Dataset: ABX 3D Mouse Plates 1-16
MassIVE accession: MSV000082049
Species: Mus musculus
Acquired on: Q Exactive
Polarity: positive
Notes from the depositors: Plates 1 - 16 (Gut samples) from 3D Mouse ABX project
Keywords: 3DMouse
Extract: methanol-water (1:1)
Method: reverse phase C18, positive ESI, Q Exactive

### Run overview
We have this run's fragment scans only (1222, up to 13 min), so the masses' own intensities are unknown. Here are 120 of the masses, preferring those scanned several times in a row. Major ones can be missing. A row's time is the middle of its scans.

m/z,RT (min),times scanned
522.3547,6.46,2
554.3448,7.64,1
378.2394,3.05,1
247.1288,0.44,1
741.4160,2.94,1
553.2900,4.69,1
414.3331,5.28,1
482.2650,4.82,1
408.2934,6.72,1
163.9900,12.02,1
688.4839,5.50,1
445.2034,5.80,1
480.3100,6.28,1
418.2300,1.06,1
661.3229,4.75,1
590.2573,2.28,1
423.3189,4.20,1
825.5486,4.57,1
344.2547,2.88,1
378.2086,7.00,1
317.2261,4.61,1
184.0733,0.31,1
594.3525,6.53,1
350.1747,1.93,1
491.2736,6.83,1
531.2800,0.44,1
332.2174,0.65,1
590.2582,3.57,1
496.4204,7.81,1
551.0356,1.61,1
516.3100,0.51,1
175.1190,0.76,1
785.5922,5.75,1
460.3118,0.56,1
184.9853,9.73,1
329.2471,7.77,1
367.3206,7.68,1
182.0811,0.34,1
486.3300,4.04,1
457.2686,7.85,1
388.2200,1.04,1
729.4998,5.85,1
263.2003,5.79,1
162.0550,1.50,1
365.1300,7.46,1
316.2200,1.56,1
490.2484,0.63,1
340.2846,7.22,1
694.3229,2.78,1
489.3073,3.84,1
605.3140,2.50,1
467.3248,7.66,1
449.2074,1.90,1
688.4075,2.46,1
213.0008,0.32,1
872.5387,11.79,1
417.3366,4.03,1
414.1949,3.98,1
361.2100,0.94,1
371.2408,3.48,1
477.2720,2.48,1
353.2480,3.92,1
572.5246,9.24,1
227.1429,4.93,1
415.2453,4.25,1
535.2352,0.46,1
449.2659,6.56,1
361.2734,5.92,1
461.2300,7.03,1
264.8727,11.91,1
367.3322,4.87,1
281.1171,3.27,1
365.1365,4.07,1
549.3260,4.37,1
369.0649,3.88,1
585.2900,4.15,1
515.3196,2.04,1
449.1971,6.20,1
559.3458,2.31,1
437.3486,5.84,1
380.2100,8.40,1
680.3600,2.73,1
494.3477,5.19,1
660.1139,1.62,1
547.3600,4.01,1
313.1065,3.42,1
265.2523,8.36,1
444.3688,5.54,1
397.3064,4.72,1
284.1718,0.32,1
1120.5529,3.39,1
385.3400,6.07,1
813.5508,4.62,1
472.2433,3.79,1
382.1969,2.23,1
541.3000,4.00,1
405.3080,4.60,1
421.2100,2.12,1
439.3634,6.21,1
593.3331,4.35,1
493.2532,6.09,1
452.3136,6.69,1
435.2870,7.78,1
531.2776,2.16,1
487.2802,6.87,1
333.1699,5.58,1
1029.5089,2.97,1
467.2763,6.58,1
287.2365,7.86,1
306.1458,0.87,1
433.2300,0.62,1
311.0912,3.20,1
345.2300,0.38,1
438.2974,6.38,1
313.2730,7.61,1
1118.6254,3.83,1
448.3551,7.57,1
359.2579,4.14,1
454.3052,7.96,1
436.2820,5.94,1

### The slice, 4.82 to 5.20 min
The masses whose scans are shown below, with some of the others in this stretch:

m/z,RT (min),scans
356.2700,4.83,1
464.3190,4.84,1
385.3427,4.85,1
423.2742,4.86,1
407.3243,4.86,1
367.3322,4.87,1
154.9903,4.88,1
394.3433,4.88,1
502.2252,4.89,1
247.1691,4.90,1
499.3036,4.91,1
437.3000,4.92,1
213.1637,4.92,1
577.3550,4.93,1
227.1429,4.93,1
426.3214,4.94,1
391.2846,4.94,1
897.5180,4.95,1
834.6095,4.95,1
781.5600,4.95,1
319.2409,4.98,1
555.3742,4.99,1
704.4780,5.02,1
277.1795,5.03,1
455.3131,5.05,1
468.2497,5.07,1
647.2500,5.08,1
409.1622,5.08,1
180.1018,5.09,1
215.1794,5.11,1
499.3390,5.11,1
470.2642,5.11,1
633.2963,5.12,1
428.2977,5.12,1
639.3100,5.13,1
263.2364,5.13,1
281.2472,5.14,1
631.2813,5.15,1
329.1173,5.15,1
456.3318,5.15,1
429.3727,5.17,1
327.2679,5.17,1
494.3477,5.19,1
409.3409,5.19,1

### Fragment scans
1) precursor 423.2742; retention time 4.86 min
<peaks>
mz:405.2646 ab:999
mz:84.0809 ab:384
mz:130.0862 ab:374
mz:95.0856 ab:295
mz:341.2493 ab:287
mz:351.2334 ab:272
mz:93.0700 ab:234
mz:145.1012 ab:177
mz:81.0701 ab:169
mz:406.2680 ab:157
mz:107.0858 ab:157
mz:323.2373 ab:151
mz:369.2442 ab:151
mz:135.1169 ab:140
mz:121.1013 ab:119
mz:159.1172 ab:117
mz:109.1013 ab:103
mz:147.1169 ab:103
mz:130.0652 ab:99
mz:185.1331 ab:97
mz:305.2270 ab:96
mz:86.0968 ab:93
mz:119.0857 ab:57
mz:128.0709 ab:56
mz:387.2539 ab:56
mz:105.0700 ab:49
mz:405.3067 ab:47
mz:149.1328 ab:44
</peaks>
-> Precursor loses H2O to 405.2646, 3 H2O to 369.2442. By mass alone: 159.1172 C12H15+, 147.1169 C11H15+, 145.1012 C11H13+, 135.1169 C10H15+, 130.0862 C6H12NO2+, 130.0652 C9H8N+, 128.0709 C6H10NO2+, 121.1013 C9H13+, 119.0857 C9H11+, 109.1013 C8H13+, 107.0858 C8H11+, 95.0856 C7H11+, 93.0700 C7H9+, 86.0968 C5H12N+, 84.0809 C5H10N+, 81.0701 C6H9+. Possible markers: 84.0809 (lysine or pipecolate immonium). Ranked ion formulas (unconfirmed): C25H35N4O2+ 0.10. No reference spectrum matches.

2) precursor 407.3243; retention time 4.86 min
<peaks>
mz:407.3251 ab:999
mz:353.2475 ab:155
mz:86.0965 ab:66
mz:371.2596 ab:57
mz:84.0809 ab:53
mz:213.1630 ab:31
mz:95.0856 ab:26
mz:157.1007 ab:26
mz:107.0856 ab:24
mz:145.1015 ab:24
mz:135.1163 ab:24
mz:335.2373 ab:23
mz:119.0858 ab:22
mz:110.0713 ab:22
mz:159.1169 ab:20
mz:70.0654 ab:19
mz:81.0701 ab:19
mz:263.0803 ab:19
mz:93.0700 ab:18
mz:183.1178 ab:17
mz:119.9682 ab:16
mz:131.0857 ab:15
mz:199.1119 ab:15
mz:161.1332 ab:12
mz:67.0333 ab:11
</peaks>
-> C22H44N2NaO3+; most likely C22H44N2O3 as [M+Na]+. No structure assigned. Another ion of the same compound would help confirm this.
Fragment ions:
70.0654 C4H8N+
81.0701 C6H9+
84.0809 C5H10N+
86.0965 C5H12N+
93.0700 C7H9+
95.0856 C7H11+
107.0856 C8H11+
119.0858 C9H11+
131.0857 C10H11+
135.1163 C10H15+
145.1015 C11H13+
157.1007 C12H13+
159.1169 C12H15+
161.1332 C12H17+
183.1178 C14H15+
213.1630 C16H21+
407.3251 C22H44N2NaO3+ precursor

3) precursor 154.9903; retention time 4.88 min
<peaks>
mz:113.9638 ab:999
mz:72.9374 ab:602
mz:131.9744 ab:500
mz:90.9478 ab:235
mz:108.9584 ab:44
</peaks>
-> Reads as inorganic or metal-containing ion.

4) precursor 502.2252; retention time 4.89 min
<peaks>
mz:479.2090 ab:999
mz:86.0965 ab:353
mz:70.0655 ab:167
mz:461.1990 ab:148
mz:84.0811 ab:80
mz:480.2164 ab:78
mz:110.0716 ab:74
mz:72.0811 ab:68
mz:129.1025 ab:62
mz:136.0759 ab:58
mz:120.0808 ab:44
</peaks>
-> By mass alone: 136.0759 C8H10NO+, 129.1025 C6H13N2O+, 86.0965 C5H12N+, 84.0811 C5H10N+, 72.0811 C4H10N+, 70.0655 C4H8N+. Possible markers: 86.0965 (leucine or isoleucine immonium), 70.0655 (proline immonium). Formula: undetermined. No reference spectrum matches.

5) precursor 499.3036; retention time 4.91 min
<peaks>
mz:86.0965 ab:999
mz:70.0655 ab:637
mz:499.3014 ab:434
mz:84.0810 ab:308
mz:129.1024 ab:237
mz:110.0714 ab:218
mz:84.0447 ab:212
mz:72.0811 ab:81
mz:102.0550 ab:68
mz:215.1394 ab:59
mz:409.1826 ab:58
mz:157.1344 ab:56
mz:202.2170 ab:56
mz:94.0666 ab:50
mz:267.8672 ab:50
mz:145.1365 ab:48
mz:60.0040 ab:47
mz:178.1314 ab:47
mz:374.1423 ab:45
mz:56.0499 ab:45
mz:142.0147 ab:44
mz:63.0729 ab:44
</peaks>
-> By mass alone: 157.1344 C8H17N2O+, 129.1024 C6H13N2O+, 110.0714 C5H8N3+, 102.0550 C4H8NO2+, 86.0965 C5H12N+, 84.0810 C5H10N+, 84.0447 C4H6NO+, 72.0811 C4H10N+, 70.0655 C4H8N+. Possible markers: 110.0714 (histidine immonium), 86.0965 (leucine or isoleucine immonium), 84.0810 (lysine or pipecolate immonium). Formula: undetermined. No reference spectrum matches.

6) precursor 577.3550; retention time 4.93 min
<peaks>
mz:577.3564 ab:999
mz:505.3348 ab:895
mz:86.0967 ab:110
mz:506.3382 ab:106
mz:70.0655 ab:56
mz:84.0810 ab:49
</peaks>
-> By mass alone: 86.0967 C5H12N+, 84.0810 C5H10N+, 70.0655 C4H8N+. Formula: undetermined. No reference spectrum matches.

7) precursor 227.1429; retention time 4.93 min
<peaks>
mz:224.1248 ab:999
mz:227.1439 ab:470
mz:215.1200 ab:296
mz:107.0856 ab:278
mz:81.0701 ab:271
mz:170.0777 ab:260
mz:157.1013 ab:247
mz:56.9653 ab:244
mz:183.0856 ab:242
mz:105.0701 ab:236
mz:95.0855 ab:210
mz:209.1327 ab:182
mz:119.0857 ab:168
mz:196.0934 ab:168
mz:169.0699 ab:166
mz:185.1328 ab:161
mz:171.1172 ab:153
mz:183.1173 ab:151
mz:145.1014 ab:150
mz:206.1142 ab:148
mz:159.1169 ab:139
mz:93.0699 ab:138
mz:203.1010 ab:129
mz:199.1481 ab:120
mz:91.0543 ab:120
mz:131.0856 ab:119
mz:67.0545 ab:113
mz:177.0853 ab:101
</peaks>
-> Composition C16H19O+; not identified further. This scan alone may not settle the call.
Fragment ions:
67.0545 C5H7+
81.0701 C6H9+
91.0543 C7H7+
93.0699 C7H9+
95.0855 C7H11+
105.0701 C8H9+
107.0856 C8H11+
119.0857 C9H11+
131.0856 C10H11+ (C6H8O lost)
145.1014 C11H13+ (C5H6O lost)
157.1013 C12H13+ (C4H6O lost)
159.1169 C12H15+ (C4H4O lost)
171.1172 C13H15+ (C3H4O lost)
183.1173 C14H15+ (C2H4O lost)
185.1328 C14H17+ (C2H2O lost)
199.1481 C15H19+ (CO lost)
209.1327 C16H17+ (H2O lost)
227.1439 C16H19O+ precursor

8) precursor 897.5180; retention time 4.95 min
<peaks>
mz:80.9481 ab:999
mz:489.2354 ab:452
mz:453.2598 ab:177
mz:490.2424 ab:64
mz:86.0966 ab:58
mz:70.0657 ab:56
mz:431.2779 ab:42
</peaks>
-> By mass alone: 86.0966 C5H12N+, 70.0657 C4H8N+. Formula: undetermined. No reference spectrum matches.

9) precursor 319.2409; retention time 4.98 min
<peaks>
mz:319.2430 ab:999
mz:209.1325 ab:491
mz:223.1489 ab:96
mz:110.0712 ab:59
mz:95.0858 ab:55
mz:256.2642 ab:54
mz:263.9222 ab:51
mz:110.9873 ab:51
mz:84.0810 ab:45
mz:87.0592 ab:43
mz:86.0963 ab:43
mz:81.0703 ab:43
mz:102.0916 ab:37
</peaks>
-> Ion formula probably C24H31+. This scan alone may not settle the call.
Fragment ions:
81.0703 C6H9+
95.0858 C7H11+
209.1325 C16H17+
223.1489 C17H19+ (C7H12 lost)
319.2430 C24H31+ precursor

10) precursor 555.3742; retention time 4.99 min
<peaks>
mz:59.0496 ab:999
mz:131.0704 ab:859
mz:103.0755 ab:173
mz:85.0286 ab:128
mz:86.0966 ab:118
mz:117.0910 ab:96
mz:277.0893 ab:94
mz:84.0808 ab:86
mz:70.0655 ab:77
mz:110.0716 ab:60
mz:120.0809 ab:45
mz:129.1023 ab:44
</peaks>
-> By mass alone: 131.0704 C6H11O3+, 117.0910 C6H13O2+, 103.0755 C5H11O2+, 86.0966 C5H12N+, 85.0286 C4H5O2+, 84.0808 C5H10N+, 70.0655 C4H8N+, 59.0496 C3H7O+. Ranked ion formulas (unconfirmed): C28H51N4O7+ 0.16. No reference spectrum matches.

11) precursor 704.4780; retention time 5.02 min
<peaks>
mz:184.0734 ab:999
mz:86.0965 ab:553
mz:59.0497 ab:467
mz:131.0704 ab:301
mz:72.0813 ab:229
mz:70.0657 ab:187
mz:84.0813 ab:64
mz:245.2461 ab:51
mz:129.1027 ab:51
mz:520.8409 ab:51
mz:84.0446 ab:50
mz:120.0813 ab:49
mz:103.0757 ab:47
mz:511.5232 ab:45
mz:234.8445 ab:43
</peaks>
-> By mass alone: 131.0704 C6H11O3+, 129.1027 C6H13N2O+, 86.0965 C5H12N+, 84.0813 C5H10N+, 72.0813 C4H10N+, 70.0657 C4H8N+, 59.0497 C3H7O+. Possible markers: 70.0657 (proline immonium). Formula: undetermined. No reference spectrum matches.

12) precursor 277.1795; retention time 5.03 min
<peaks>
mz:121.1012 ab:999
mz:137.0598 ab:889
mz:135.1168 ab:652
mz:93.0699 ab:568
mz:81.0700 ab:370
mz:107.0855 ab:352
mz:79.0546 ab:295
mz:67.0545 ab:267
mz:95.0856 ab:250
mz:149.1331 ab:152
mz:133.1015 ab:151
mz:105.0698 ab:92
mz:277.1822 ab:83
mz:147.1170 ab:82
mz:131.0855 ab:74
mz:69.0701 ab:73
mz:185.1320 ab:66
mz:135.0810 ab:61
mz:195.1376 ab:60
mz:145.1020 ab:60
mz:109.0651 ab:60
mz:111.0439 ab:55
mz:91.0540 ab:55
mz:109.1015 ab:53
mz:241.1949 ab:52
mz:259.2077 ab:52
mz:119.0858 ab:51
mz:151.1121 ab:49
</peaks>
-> Composition C17H25O3+; not identified further.
Fragment ions:
67.0545 C5H7+
69.0701 C5H9+
79.0546 C6H7+
81.0700 C6H9+
91.0540 C7H7+
93.0699 C7H9+
95.0856 C7H11+
105.0698 C8H9+
107.0855 C8H11+
109.0651 C7H9O+
109.1015 C8H13+
111.0439 C6H7O2+
119.0858 C9H11+
121.1012 C9H13+
131.0855 C10H11+
133.1015 C10H13+
135.0810 C9H11O+
135.1168 C10H15+
137.0598 C8H9O2+
145.1020 C11H13+
147.1170 C11H15+
149.1331 C11H17+
151.1121 C10H15O+
185.1320 C14H17+ (C3H8O3 lost)
195.1376 C12H19O2+ (C5H6O lost)
277.1822 C17H25O3+ precursor

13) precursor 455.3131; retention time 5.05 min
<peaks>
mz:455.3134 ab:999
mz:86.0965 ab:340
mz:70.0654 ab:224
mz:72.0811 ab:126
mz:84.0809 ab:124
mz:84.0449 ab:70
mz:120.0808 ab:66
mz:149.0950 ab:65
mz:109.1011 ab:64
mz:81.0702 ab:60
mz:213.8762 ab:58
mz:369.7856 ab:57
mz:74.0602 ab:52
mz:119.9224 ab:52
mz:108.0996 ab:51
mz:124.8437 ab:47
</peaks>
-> By mass alone: 120.0808 C8H10N+, 109.1011 C8H13+, 86.0965 C5H12N+, 84.0809 C5H10N+, 84.0449 C4H6NO+, 81.0702 C6H9+, 74.0602 C3H8NO+, 72.0811 C4H10N+, 70.0654 C4H8N+. Possible markers: 120.0808 (phenylalanine immonium), 86.0965 (leucine or isoleucine immonium), 84.0809 (lysine or pipecolate immonium). Formula: undetermined. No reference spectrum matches.

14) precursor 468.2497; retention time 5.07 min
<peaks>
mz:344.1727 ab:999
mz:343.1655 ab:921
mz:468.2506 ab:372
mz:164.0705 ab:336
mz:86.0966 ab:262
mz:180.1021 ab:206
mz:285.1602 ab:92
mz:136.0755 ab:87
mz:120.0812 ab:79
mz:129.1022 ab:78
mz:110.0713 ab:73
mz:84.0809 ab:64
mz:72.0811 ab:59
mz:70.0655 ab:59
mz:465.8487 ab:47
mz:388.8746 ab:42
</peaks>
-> By mass alone: 129.1022 C6H13N2O+, 120.0812 C8H10N+, 110.0713 C5H8N3+, 86.0966 C5H12N+, 84.0809 C5H10N+, 72.0811 C4H10N+, 70.0655 C4H8N+. Possible markers: 86.0966 (leucine or isoleucine immonium). Ranked ion formulas (unconfirmed): C26H34N3O5+ 0.47. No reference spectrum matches.

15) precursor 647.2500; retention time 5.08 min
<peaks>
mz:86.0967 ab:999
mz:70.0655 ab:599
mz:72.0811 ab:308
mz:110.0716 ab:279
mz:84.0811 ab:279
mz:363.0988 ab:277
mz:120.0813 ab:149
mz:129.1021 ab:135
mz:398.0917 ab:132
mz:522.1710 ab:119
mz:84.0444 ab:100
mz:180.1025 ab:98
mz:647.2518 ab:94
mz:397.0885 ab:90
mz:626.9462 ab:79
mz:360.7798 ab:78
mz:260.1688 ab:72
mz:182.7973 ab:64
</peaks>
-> By mass alone: 120.0813 C8H10N+, 86.0967 C5H12N+, 84.0811 C5H10N+, 84.0444 C4H6NO+, 72.0811 C4H10N+, 70.0655 C4H8N+. Possible markers: 86.0967 (leucine or isoleucine immonium), 84.0811 (lysine or pipecolate immonium), 70.0655 (proline immonium). Formula: undetermined. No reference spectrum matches.

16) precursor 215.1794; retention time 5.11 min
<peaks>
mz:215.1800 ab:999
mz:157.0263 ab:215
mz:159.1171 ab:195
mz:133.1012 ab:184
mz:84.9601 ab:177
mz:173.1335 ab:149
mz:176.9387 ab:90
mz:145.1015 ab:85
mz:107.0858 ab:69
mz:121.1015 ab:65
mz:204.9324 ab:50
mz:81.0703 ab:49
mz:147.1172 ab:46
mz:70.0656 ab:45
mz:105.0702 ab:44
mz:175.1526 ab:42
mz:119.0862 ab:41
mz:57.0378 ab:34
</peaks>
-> Precursor loses C3H6 to 173.1335, C4H8 to 159.1171, C5H8 to 147.1172. By mass alone: 173.1335 C13H17+, 159.1171 C12H15+, 147.1172 C11H15+, 145.1015 C11H13+, 133.1012 C10H13+, 121.1015 C9H13+, 119.0862 C9H11+, 107.0858 C8H11+, 105.0702 C8H9+, 81.0703 C6H9+. Formula: undetermined. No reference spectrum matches.

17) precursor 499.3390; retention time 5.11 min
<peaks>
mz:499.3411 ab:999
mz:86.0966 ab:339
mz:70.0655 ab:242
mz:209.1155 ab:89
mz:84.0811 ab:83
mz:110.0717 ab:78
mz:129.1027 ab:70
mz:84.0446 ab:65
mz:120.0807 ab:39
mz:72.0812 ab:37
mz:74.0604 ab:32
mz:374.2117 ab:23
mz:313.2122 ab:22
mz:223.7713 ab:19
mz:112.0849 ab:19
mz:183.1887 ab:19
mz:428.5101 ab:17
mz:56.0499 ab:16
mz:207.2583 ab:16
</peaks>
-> By mass alone: 129.1027 C6H13N2O+, 120.0807 C8H10N+, 86.0966 C5H12N+, 84.0811 C5H10N+, 84.0446 C4H6NO+, 74.0604 C3H8NO+, 72.0812 C4H10N+, 70.0655 C4H8N+. Possible markers: 86.0966 (leucine or isoleucine immonium), 84.0811 (lysine or pipecolate immonium), 84.0446 (glutamate or glutamine fragment). Ranked ion formulas (unconfirmed): C27H43N6O3+ 0.10. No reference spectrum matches.

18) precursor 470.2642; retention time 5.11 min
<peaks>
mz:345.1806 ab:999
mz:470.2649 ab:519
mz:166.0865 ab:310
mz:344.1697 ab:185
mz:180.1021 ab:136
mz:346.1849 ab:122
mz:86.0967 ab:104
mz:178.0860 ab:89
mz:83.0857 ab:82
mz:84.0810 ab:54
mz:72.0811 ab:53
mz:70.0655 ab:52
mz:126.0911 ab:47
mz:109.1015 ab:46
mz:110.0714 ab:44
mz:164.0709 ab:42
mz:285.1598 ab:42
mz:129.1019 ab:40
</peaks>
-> Ion formula probably C26H36N3O5+. Another ion of the same compound would help confirm this.
Fragment ions:
70.0655 C4H8N+
72.0811 C4H10N+
83.0857 C6H11+
84.0810 C5H10N+
86.0967 C5H12N+
109.1015 C8H13+
110.0714 C5H8N3+
126.0911 C7H12NO+
129.1019 C6H13N2O+
164.0709 C9H10NO2+
166.0865 C9H12NO2+
178.0860 C10H12NO2+
180.1021 C10H14NO2+
285.1598 C17H21N2O2+
345.1806 C19H25N2O4+
470.2649 C26H36N3O5+ precursor

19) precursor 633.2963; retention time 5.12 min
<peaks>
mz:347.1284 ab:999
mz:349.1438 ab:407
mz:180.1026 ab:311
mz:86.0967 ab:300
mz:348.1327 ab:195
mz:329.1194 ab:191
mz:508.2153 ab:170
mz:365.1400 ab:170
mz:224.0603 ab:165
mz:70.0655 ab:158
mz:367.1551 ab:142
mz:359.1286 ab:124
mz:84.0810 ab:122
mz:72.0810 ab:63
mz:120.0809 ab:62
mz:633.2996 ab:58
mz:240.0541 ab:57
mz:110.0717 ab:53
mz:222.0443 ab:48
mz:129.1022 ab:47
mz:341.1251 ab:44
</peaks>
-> By mass alone: 120.0809 C8H10N+, 86.0967 C5H12N+, 84.0810 C5H10N+, 72.0810 C4H10N+, 70.0655 C4H8N+. Possible markers: 86.0967 (leucine or isoleucine immonium), 70.0655 (proline immonium). Formula: undetermined. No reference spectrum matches.

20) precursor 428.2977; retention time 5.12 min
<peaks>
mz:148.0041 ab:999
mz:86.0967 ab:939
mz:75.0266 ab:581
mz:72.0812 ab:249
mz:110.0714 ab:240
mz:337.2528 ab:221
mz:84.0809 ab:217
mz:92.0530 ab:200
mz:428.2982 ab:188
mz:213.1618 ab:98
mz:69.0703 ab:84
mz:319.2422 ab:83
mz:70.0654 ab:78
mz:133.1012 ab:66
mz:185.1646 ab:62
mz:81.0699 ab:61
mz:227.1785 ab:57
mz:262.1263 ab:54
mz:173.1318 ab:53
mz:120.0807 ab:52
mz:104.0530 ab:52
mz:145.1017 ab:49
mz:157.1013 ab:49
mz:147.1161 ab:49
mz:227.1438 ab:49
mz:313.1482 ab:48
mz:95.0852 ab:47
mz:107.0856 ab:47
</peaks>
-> Ion formula probably C27H42NOS+. Another ion of the same compound would help confirm this.
Fragment ions:
69.0703 C5H9+
70.0654 C4H8N+
72.0812 C4H10N+
75.0266 C3H7S+
81.0699 C6H9+
84.0809 C5H10N+
86.0967 C5H12N+
92.0530 C3H10NS+
95.0852 C7H11+
104.0530 C4H10NS+
107.0856 C8H11+
120.0807 C8H10N+
133.1012 C10H13+
145.1017 C11H13+
147.1161 C11H15+
157.1013 C12H13+
173.1318 C13H17+
227.1438 C16H19O+
227.1785 C17H23+
262.1263 C15H20NOS+
319.2422 C24H31+
337.2528 C24H33O+ (C3H9NS lost)
428.2982 C27H42NOS+ precursor

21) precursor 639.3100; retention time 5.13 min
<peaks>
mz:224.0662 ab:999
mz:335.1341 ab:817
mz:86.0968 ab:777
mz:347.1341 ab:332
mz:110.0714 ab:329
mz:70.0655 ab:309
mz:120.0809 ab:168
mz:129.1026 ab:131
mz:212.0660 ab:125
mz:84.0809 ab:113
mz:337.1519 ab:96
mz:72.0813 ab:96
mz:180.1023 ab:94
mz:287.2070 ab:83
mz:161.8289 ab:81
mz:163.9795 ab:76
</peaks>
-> By mass alone: 129.1026 C6H13N2O+, 120.0809 C8H10N+, 110.0714 C5H8N3+, 86.0968 C5H12N+, 84.0809 C5H10N+, 72.0813 C4H10N+, 70.0655 C4H8N+. Possible markers: 120.0809 (phenylalanine immonium), 110.0714 (histidine immonium), 86.0968 (leucine or isoleucine immonium). Formula: undetermined. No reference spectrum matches.

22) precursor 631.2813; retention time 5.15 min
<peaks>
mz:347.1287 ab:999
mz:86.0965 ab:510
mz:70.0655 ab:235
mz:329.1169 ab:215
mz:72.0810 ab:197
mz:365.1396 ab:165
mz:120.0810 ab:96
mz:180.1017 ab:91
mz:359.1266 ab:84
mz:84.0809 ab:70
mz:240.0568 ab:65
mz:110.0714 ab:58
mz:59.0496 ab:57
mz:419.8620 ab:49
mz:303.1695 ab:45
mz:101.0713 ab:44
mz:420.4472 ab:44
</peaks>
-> By mass alone: 120.0810 C8H10N+, 110.0714 C5H8N3+, 86.0965 C5H12N+, 84.0809 C5H10N+, 72.0810 C4H10N+, 70.0655 C4H8N+, 59.0496 C3H7O+. Possible markers: 86.0965 (leucine or isoleucine immonium), 70.0655 (proline immonium). Formula: undetermined. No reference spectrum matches.

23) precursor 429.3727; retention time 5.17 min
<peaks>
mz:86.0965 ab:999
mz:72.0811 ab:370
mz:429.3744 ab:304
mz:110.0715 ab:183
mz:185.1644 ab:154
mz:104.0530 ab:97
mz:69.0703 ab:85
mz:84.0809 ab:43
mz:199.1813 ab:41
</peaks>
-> By mass alone: 86.0965 C5H12N+, 72.0811 C4H10N+, 69.0703 C5H9+. Possible markers: 86.0965 (leucine or isoleucine immonium). Formula: undetermined. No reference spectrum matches.

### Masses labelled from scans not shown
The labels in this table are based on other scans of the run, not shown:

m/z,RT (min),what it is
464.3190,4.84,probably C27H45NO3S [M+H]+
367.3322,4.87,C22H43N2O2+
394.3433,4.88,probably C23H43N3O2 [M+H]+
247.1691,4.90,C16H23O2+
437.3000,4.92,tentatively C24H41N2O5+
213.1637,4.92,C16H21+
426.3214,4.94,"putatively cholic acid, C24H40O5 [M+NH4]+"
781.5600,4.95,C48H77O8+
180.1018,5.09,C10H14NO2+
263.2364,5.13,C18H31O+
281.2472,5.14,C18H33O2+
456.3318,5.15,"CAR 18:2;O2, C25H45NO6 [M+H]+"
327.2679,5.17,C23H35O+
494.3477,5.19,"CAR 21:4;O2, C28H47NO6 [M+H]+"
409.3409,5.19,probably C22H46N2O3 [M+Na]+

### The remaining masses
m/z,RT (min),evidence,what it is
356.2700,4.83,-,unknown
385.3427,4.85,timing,probably [M+H]+ of the molecule that gives 407.3243 (C22H44N2O3)
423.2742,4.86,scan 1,unknown
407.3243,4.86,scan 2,probably C22H44N2O3 [M+Na]+
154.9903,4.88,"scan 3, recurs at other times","probably an inorganic or metal-containing ion (perhaps background, or a peak's tail)"
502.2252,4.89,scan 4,unknown
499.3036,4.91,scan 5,unknown
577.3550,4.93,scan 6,unknown
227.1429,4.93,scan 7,probably C16H19O+
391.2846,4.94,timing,probably [M+H-H2O]+ of the molecule that gives 426.3214 (putatively cholic acid)
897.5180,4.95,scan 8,unknown
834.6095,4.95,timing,probably [2M+NH4]+ of the molecule that gives 426.3214 (putatively cholic acid)
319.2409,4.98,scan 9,tentatively C24H31+
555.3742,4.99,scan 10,unknown
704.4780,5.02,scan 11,unknown
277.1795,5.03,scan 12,C17H25O3+
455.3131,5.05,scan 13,unknown
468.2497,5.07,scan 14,unknown
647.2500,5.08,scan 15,unknown
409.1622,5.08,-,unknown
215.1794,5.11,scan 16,unknown
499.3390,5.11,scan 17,unknown
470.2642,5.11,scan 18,tentatively C26H36N3O5+
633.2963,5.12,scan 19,unknown
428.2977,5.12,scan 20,tentatively C27H42NOS+
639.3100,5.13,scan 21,unknown
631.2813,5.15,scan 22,unknown
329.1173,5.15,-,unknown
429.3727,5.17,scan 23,unknown

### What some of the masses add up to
- At 4.86 min, 2 masses probably come from one molecule, C22H44N2O3: 407.3243 [M+Na]+ and 385.3427 [M+H]+.
- At 4.94 min, 3 masses probably come from one molecule, putatively cholic acid (C24H40O5): 426.3214 [M+NH4]+, 391.2846 [M+H-H2O]+ and 834.6095 [2M+NH4]+.